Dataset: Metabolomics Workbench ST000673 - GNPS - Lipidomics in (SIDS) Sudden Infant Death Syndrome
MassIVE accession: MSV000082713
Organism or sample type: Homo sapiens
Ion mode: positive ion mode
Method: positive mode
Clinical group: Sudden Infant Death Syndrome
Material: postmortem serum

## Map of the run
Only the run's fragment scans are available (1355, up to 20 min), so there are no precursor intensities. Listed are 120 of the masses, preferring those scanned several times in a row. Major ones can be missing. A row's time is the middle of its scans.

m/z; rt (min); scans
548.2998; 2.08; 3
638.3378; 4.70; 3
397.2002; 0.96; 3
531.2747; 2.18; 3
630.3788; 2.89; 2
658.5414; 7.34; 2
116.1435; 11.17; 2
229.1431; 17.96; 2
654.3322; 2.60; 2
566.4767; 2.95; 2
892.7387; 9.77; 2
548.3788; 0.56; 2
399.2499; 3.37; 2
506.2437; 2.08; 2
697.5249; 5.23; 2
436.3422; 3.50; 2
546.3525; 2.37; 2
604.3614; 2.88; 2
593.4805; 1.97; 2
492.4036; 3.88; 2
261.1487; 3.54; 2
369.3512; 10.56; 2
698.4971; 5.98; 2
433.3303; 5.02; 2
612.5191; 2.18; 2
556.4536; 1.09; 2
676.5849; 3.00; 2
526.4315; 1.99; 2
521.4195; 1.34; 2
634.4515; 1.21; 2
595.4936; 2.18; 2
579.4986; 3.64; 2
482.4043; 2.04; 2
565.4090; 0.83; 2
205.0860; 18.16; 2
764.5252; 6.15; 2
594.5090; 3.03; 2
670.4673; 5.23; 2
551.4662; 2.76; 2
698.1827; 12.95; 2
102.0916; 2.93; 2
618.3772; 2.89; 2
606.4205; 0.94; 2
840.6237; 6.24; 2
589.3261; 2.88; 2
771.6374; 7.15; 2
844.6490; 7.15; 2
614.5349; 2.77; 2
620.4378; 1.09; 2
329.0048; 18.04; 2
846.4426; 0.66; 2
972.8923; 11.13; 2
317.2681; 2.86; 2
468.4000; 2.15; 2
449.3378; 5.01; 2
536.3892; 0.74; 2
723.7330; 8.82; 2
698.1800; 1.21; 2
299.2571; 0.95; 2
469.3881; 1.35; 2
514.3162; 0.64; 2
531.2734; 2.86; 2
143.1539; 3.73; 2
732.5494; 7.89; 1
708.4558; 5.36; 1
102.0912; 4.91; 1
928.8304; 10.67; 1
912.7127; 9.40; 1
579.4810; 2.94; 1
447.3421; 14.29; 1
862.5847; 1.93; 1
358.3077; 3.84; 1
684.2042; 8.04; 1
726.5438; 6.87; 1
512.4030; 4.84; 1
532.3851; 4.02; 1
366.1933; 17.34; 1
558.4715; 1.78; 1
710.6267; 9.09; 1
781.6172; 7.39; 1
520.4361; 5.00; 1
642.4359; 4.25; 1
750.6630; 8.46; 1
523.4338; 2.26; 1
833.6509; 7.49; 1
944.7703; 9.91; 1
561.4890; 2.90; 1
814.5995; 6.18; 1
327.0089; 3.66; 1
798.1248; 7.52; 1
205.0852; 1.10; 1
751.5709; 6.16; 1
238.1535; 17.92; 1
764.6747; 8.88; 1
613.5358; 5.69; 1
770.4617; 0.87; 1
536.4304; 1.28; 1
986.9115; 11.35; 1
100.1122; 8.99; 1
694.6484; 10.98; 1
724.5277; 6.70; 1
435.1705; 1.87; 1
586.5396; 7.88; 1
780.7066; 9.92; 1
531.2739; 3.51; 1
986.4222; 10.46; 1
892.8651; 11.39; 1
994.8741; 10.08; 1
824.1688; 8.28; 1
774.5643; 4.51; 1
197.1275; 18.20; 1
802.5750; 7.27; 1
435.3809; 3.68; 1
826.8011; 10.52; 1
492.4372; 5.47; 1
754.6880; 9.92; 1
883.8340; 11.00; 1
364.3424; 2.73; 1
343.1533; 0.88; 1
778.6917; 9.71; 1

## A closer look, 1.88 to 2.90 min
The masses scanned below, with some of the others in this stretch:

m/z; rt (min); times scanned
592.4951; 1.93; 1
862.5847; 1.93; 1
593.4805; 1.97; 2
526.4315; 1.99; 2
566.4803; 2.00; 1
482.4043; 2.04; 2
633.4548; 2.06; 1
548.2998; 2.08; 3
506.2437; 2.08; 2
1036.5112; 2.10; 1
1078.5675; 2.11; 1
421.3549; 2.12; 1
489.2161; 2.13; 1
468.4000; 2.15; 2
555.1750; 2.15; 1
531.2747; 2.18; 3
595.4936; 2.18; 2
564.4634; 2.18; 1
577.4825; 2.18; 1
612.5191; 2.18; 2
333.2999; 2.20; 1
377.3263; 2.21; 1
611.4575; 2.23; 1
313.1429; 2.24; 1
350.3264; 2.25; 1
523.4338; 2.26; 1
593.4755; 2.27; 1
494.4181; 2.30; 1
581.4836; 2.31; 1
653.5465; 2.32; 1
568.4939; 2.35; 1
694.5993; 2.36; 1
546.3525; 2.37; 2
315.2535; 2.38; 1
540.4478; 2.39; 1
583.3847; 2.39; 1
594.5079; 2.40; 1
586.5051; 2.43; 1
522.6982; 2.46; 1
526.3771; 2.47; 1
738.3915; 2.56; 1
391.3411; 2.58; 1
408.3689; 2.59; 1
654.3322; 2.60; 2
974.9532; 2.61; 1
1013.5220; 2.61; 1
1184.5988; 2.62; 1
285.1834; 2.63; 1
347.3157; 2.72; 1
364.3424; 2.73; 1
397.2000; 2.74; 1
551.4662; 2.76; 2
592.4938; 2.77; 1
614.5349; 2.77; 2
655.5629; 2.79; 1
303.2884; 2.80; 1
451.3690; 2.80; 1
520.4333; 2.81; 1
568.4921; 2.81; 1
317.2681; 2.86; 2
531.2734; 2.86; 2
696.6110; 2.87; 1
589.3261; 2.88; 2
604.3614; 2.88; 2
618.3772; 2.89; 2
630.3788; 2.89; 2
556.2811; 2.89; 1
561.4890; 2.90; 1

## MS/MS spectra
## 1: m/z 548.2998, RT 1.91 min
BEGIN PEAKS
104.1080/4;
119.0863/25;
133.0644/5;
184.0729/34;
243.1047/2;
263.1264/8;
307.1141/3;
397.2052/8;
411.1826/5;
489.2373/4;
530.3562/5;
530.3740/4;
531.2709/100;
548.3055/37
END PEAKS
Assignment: Small ions: 119.0863 C9H11+. Formula: undetermined. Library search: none.

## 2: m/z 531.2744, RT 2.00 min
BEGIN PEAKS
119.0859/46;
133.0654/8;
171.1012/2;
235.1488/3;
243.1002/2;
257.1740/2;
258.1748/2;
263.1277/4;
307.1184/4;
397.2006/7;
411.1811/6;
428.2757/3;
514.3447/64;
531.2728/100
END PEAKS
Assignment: Ion formula probably C33H39O6+. This ion alone may not settle the call.

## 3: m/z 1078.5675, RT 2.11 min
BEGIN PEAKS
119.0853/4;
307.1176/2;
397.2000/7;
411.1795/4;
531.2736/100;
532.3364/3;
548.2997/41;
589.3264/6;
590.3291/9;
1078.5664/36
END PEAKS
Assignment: Ion formula probably C66H80NO12+. This ion alone may not settle the call. Some main peaks are unassigned, so the spectrum may be mixed.

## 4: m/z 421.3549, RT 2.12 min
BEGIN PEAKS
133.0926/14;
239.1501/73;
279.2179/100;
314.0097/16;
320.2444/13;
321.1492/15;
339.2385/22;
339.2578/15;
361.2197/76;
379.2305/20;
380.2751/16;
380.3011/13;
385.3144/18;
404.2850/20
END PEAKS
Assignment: Formula: undetermined. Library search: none.

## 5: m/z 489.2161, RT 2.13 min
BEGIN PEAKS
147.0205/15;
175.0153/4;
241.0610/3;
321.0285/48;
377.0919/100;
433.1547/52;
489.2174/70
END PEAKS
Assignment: Ion formula probably C23H39O7P2+. This ion alone may not settle the call.
Annotated peaks:
- 489.2174 C23H39O7P2+ (precursor)
- 433.1547 C19H31O7P2+
- 377.0919 C15H23O7P2+
- 321.0285 C11H15O7P2+
- 175.0153 C6H8O4P+
- 147.0205 C5H8O3P+

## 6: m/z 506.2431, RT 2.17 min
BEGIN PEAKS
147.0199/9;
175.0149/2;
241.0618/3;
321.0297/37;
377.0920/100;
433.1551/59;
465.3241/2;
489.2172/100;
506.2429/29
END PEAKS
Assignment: Likely formula C23H38O7P2 ([M+NH4]+, ion C23H42NO7P2+).
Ranked candidates for C23H38O7P2 [M+NH4]+:
- CC(C)(C)c1cc(C(C)(C)C)c(OP2OCC3(CO2)COP(=O)(O)OC3)c(C(C)(C)C)c1 (in silico): 0.18
- other: 0.82
Annotated peaks:
- 506.2429 C23H42NO7P2+ (precursor)
- 489.2172 C23H39O7P2+
- 433.1551 C19H31O7P2+
- 377.0920 C15H23O7P2+
- 321.0297 C11H15O7P2+
- 147.0199 C5H8O3P+

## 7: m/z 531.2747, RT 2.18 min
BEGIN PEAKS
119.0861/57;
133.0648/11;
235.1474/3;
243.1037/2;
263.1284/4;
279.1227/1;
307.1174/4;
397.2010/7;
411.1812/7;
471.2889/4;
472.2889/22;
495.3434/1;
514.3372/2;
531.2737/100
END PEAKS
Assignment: Ion formula probably C33H39O6+. This ion alone may not settle the call.
Annotated peaks:
- 531.2737 C33H39O6+ (precursor)
- 411.1812 C24H27O6+
- 397.2010 C24H29O5+
- 307.1174 C16H19O6+
- 263.1284 C15H19O4+
- 235.1474 C18H19+
- 133.0648 C9H9O+
- 119.0861 C9H11+

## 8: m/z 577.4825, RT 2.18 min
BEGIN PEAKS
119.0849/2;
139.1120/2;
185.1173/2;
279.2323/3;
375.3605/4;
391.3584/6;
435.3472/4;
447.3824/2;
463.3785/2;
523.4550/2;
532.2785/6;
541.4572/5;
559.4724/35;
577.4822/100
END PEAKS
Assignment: Ion formula probably C36H65O5+. The call may need more than this one scan.
Annotated peaks:
- 577.4822 C36H65O5+ (precursor)
- 559.4724 C36H63O4+
- 523.4550 C36H59O2+
- 463.3785 C29H51O4+
- 447.3824 C29H51O3+
- 435.3472 C27H47O4+
- 391.3584 C26H47O2+
- 375.3605 C26H47O+
- 279.2323 C18H31O2+
- 185.1173 C10H17O3+
- 139.1120 C9H15O+
- 119.0849 C9H11+

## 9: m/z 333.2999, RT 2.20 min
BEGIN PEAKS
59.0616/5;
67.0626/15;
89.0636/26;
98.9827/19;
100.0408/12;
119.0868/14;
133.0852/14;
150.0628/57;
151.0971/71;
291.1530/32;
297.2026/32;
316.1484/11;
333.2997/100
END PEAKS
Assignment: Ion formula probably C19H41O4+.

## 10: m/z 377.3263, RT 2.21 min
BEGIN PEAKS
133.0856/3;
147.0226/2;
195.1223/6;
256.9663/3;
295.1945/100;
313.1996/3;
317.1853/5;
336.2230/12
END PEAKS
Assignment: Ion formula probably C21H45O5+. This ion alone may not settle the call.

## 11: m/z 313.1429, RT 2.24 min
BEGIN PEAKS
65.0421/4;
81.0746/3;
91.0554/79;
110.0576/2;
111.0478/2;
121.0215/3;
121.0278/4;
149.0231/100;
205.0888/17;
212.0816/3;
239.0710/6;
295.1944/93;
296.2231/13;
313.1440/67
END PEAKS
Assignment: Likely Benzyl butyl phthalate, CCCCOC(=O)c1ccccc1C(=O)OCc1ccccc1 or a close isomer (C19H20O4, [M+H]+). A better scan would help confirm this.
Annotated peaks:
- 313.1440 C19H21O4+ (precursor)
- 239.0710 C15H11O3+
- 149.0231 C8H5O3+
- 121.0278 C7H5O2+
- 91.0554 C7H7+

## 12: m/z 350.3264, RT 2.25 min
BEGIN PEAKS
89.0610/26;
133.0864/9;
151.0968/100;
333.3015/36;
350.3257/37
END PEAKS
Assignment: Tentatively 2-[2-(2-tridecoxyethoxy)ethoxy]ethanol, CCCCCCCCCCCCCOCCOCCOCCO or a related isomer (C19H40O4, [M+NH4]+). Class: Organooxygen compounds.
Annotated peaks:
- 350.3257 C19H44NO4+ (precursor)
- 333.3015 C19H41O4+
- 151.0968 C6H15O4+

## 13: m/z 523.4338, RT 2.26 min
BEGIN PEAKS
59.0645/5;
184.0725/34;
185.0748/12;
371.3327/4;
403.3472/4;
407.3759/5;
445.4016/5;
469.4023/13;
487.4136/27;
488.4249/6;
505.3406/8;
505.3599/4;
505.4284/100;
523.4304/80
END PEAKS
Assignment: Losses from the precursor: 2 H2O to 487.4136, 3 H2O to 469.4023. Formula: undetermined. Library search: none.

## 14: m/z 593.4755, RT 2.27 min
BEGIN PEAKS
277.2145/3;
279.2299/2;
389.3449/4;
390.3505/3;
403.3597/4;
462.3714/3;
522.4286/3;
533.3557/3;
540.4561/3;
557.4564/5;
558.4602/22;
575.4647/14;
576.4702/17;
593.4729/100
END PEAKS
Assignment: Losses from the precursor: H2O to 575.4647, 2 H2O to 557.4564. Formula: undetermined. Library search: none.

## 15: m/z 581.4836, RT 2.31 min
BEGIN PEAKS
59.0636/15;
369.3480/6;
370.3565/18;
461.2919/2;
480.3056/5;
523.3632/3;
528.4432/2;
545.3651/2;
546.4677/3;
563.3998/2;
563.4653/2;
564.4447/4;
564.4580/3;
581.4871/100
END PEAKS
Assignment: Losses from the precursor: NH3 to 564.4580. Formula: undetermined. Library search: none.

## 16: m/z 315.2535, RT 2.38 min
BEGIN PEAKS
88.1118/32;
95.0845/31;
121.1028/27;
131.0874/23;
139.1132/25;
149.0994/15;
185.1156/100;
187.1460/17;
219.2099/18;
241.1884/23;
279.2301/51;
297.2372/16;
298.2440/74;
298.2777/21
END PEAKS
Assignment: Small ions: 88.1118 C5H14N+. Formula: undetermined. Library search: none.

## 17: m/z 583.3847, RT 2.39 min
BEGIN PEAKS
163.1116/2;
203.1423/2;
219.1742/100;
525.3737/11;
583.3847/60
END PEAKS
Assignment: Ion formula probably C33H51N4O5+.
Ranked candidates for C33H47N3O5 [M+NH4]+:
- CC(C)(C)c1cc(Cn2c(=O)[nH]c(=O)n(Cc3cc(C(C)(C)C)c(O)c(C(C)(C)C)c3)c2=O)cc(C(C)(C)C)c1O: 0.46
- other: 0.54
Annotated peaks:
- 583.3847 C33H51N4O5+ (precursor)
- 219.1742 C15H23O+

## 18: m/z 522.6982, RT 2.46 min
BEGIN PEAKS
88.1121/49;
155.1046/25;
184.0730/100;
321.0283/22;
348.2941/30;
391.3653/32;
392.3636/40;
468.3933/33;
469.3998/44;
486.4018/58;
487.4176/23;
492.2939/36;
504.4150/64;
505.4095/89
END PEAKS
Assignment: Small ions: 88.1121 C5H14N+. Formula: undetermined. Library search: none.

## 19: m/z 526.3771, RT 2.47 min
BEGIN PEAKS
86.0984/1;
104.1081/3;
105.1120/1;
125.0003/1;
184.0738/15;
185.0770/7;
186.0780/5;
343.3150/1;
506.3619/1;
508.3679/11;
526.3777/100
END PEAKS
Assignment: Ion formula probably C26H55NO7P+. The selected precursor is its M+2 isotope peak.

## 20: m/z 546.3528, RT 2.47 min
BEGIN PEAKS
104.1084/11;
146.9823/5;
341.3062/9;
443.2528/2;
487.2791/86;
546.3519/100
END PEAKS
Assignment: [M+Na]+ of LPC 18:0, C26H54NO7P; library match, given at the level the spectrum supports. Compound class: lysophosphatidylcholine.
Annotated peaks:
- 546.3519 C26H54NNaO7P+ (precursor)
- 487.2791 C23H45NaO7P+
- 443.2528 C21H41NaO6P+
- 341.3062 C21H41O3+
- 146.9823 C2H5NaO4P+

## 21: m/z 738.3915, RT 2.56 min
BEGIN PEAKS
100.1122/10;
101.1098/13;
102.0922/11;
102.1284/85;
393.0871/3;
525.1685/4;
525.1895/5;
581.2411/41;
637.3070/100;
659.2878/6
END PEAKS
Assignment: Small ions: 102.1284 C6H16N+, 102.0922 C5H12NO+, 100.1122 C6H14N+. Formula: undetermined. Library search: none.

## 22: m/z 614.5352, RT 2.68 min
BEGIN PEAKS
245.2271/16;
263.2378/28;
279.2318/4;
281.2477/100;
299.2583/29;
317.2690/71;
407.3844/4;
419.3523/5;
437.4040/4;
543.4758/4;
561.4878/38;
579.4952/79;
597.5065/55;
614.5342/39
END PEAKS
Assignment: Likely formula C36H68O6 ([M+NH4]+, ion C36H72NO6+).
Annotated peaks:
- 614.5342 C36H72NO6+ (precursor)
- 597.5065 C36H69O6+
- 561.4878 C36H65O4+
- 543.4758 C36H63O3+
- 317.2690 C18H37O4+
- 299.2583 C18H35O3+
- 281.2477 C18H33O2+
- 263.2378 C18H31O+
- 245.2271 C18H29+

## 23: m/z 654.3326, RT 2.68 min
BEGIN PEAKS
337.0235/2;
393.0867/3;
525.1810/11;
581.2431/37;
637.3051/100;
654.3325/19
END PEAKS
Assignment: Likely formula C33H50O8P2 ([M+NH4]+, ion C33H54NO8P2+).
Ranked candidates for C33H50O8P2 [M+NH4]+:
- CC(C)(C)c1ccc(OP2(=O)OCC3(CO2)COP(=O)(Oc2ccc(C(C)(C)C)cc2C(C)(C)C)OC3)c(C(C)(C)C)c1: 0.55
- other: 0.45
Annotated peaks:
- 654.3325 C33H54NO8P2+ (precursor)
- 637.3051 C33H51O8P2+
- 581.2431 C29H43O8P2+
- 525.1810 C25H35O8P2+

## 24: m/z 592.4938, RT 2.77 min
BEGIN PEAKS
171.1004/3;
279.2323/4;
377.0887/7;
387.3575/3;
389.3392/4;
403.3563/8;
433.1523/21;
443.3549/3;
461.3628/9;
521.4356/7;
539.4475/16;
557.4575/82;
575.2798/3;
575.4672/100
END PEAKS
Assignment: Likely formula C36H62O5 ([M+NH4]+, ion C36H66NO5+).
Annotated peaks:
- 575.4672 C36H63O5+
- 557.4575 C36H61O4+
- 539.4475 C36H59O3+
- 521.4356 C36H57O2+
- 461.3628 C29H49O4+
- 403.3563 C27H47O2+
- 279.2323 C18H31O2+

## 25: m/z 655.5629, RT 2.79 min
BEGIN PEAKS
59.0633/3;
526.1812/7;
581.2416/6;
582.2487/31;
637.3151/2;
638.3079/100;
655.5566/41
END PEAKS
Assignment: Ion formula probably C38H75N2O6+. This ion alone may not settle the call. Some main peaks are unassigned, so the spectrum may be mixed.

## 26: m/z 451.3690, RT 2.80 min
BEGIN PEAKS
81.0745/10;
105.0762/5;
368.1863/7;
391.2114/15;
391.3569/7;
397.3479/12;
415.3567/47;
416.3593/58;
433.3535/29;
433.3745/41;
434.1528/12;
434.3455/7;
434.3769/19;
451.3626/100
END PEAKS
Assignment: Losses from the precursor: NH3 to 434.3455. Formula: undetermined. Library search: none.

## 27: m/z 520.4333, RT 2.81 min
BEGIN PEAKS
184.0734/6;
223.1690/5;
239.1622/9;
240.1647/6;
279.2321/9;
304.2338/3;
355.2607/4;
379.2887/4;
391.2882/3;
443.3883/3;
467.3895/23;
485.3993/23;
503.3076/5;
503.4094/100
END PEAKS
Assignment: Losses from the precursor: NH3 to 503.4094, H2O + NH3 to 485.3993. Tentative formulas, best first: C32H58NO4+, score 0.45; C30H59NNaO4+, score 0.09. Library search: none.

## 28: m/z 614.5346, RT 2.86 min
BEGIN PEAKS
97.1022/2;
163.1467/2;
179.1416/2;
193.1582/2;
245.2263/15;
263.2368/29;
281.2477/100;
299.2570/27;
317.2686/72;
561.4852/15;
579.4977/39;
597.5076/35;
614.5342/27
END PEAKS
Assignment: Likely formula C36H68O6 ([M+NH4]+, ion C36H72NO6+).
Annotated peaks:
- 614.5342 C36H72NO6+ (precursor)
- 597.5076 C36H69O6+
- 579.4977 C36H67O5+
- 317.2686 C18H37O4+
- 299.2570 C18H35O3+
- 281.2477 C18H33O2+
- 263.2368 C18H31O+
- 245.2263 C18H29+

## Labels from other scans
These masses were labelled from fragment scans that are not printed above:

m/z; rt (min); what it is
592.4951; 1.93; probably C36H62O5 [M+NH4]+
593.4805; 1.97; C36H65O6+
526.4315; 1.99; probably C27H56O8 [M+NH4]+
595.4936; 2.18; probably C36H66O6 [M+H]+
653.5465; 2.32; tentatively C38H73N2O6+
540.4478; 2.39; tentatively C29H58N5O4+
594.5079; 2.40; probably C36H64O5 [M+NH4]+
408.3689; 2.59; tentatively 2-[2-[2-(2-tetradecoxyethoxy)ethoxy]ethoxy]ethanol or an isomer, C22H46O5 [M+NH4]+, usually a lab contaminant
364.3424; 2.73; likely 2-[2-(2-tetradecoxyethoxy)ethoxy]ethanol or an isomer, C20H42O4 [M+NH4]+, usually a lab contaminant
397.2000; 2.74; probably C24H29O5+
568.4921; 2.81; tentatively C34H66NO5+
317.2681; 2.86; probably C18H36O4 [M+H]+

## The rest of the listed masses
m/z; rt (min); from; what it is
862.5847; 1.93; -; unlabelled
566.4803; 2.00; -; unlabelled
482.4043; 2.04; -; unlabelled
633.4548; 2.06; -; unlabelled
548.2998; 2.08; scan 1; unlabelled
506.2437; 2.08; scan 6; probably C23H38O7P2 [M+NH4]+
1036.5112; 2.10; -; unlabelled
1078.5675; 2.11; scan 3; tentatively C66H80NO12+ (the spectrum may be mixed)
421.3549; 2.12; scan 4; unlabelled
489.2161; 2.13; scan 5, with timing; probably [M+H]+ of the molecule that gives 506.2437 (C23H38O7P2)
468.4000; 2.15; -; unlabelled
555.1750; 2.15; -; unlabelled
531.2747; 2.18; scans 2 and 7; tentatively C33H39O6+
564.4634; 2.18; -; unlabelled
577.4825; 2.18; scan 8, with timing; probably [M+H-H2O]+ of the molecule that gives 595.4936 (C36H66O6)
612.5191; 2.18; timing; probably [M+NH4]+ of the molecule that gives 595.4936 (C36H66O6)
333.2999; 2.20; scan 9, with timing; probably [M+H]+ of the molecule that gives 350.3264 (tentatively 2-[2-(2-tridecoxyethoxy)ethoxy]ethanol or an isomer), usually a lab contaminant
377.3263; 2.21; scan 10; tentatively C21H45O5+
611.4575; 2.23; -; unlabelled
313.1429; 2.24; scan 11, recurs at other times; likely Benzyl butyl phthalate or an isomer, C19H20O4 [M+H]+, usually a lab contaminant (perhaps background, or a peak's tail)
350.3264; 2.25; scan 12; tentatively 2-[2-(2-tridecoxyethoxy)ethoxy]ethanol or an isomer, C19H40O4 [M+NH4]+, usually a lab contaminant
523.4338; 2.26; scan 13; unlabelled
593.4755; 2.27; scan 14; unlabelled
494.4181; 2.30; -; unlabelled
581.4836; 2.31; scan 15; unlabelled
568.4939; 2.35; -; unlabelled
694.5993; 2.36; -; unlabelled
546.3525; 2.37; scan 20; putatively LPC 18:0, C26H54NO7P [M+Na]+
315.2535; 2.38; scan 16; unlabelled
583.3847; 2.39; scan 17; tentatively C33H51N4O5+
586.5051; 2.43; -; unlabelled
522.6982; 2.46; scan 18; unlabelled
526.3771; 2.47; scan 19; perhaps an isotope peak of C26H55NO7P+
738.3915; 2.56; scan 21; unlabelled
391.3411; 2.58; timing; probably [M+H]+ of the molecule that gives 408.3689 (C22H46O5), usually a lab contaminant
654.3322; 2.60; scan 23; probably C33H50O8P2 [M+NH4]+
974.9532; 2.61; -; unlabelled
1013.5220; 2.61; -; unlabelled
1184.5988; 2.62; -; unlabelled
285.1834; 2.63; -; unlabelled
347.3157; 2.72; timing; probably [M+H]+ of the molecule that gives 364.3424 (likely 2-[2-(2-tetradecoxyethoxy)ethoxy]ethanol or an isomer), usually a lab contaminant
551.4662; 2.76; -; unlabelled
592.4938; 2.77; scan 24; probably C36H62O5 [M+NH4]+
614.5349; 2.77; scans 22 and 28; probably C36H68O6 [M+NH4]+
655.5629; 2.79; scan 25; tentatively C38H75N2O6+ (the spectrum may be mixed)
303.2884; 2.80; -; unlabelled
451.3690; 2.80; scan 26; unlabelled
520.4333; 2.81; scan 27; unlabelled
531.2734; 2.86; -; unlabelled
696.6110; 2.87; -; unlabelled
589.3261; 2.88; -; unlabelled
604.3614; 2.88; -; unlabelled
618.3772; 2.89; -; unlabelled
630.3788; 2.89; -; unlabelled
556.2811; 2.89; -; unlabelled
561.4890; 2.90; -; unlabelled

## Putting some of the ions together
- At 2.08 min, 2 masses probably come from one molecule, C23H38O7P2: 506.2437 [M+NH4]+ and 489.2161 [M+H]+.
- At 2.18 min, 3 masses probably come from one molecule, C36H66O6: 595.4936 [M+H]+, 612.5191 [M+NH4]+ and 577.4825 [M+H-H2O]+.
- At 2.25 min, 2 masses probably come from one molecule, tentatively 2-[2-(2-tridecoxyethoxy)ethoxy]ethanol or an isomer (C19H40O4), usually a lab contaminant: 350.3264 [M+NH4]+ and 333.2999 [M+H]+.
- At 2.59 min, 2 masses probably come from one molecule, tentatively 2-[2-[2-(2-tetradecoxyethoxy)ethoxy]ethoxy]ethanol or an isomer (C22H46O5), usually a lab contaminant: 408.3689 [M+NH4]+ and 391.3411 [M+H]+.
- At 2.73 min, 2 masses probably come from one molecule, likely 2-[2-(2-tetradecoxyethoxy)ethoxy]ethanol or an isomer (C20H42O4), usually a lab contaminant: 364.3424 [M+NH4]+ and 347.3157 [M+H]+.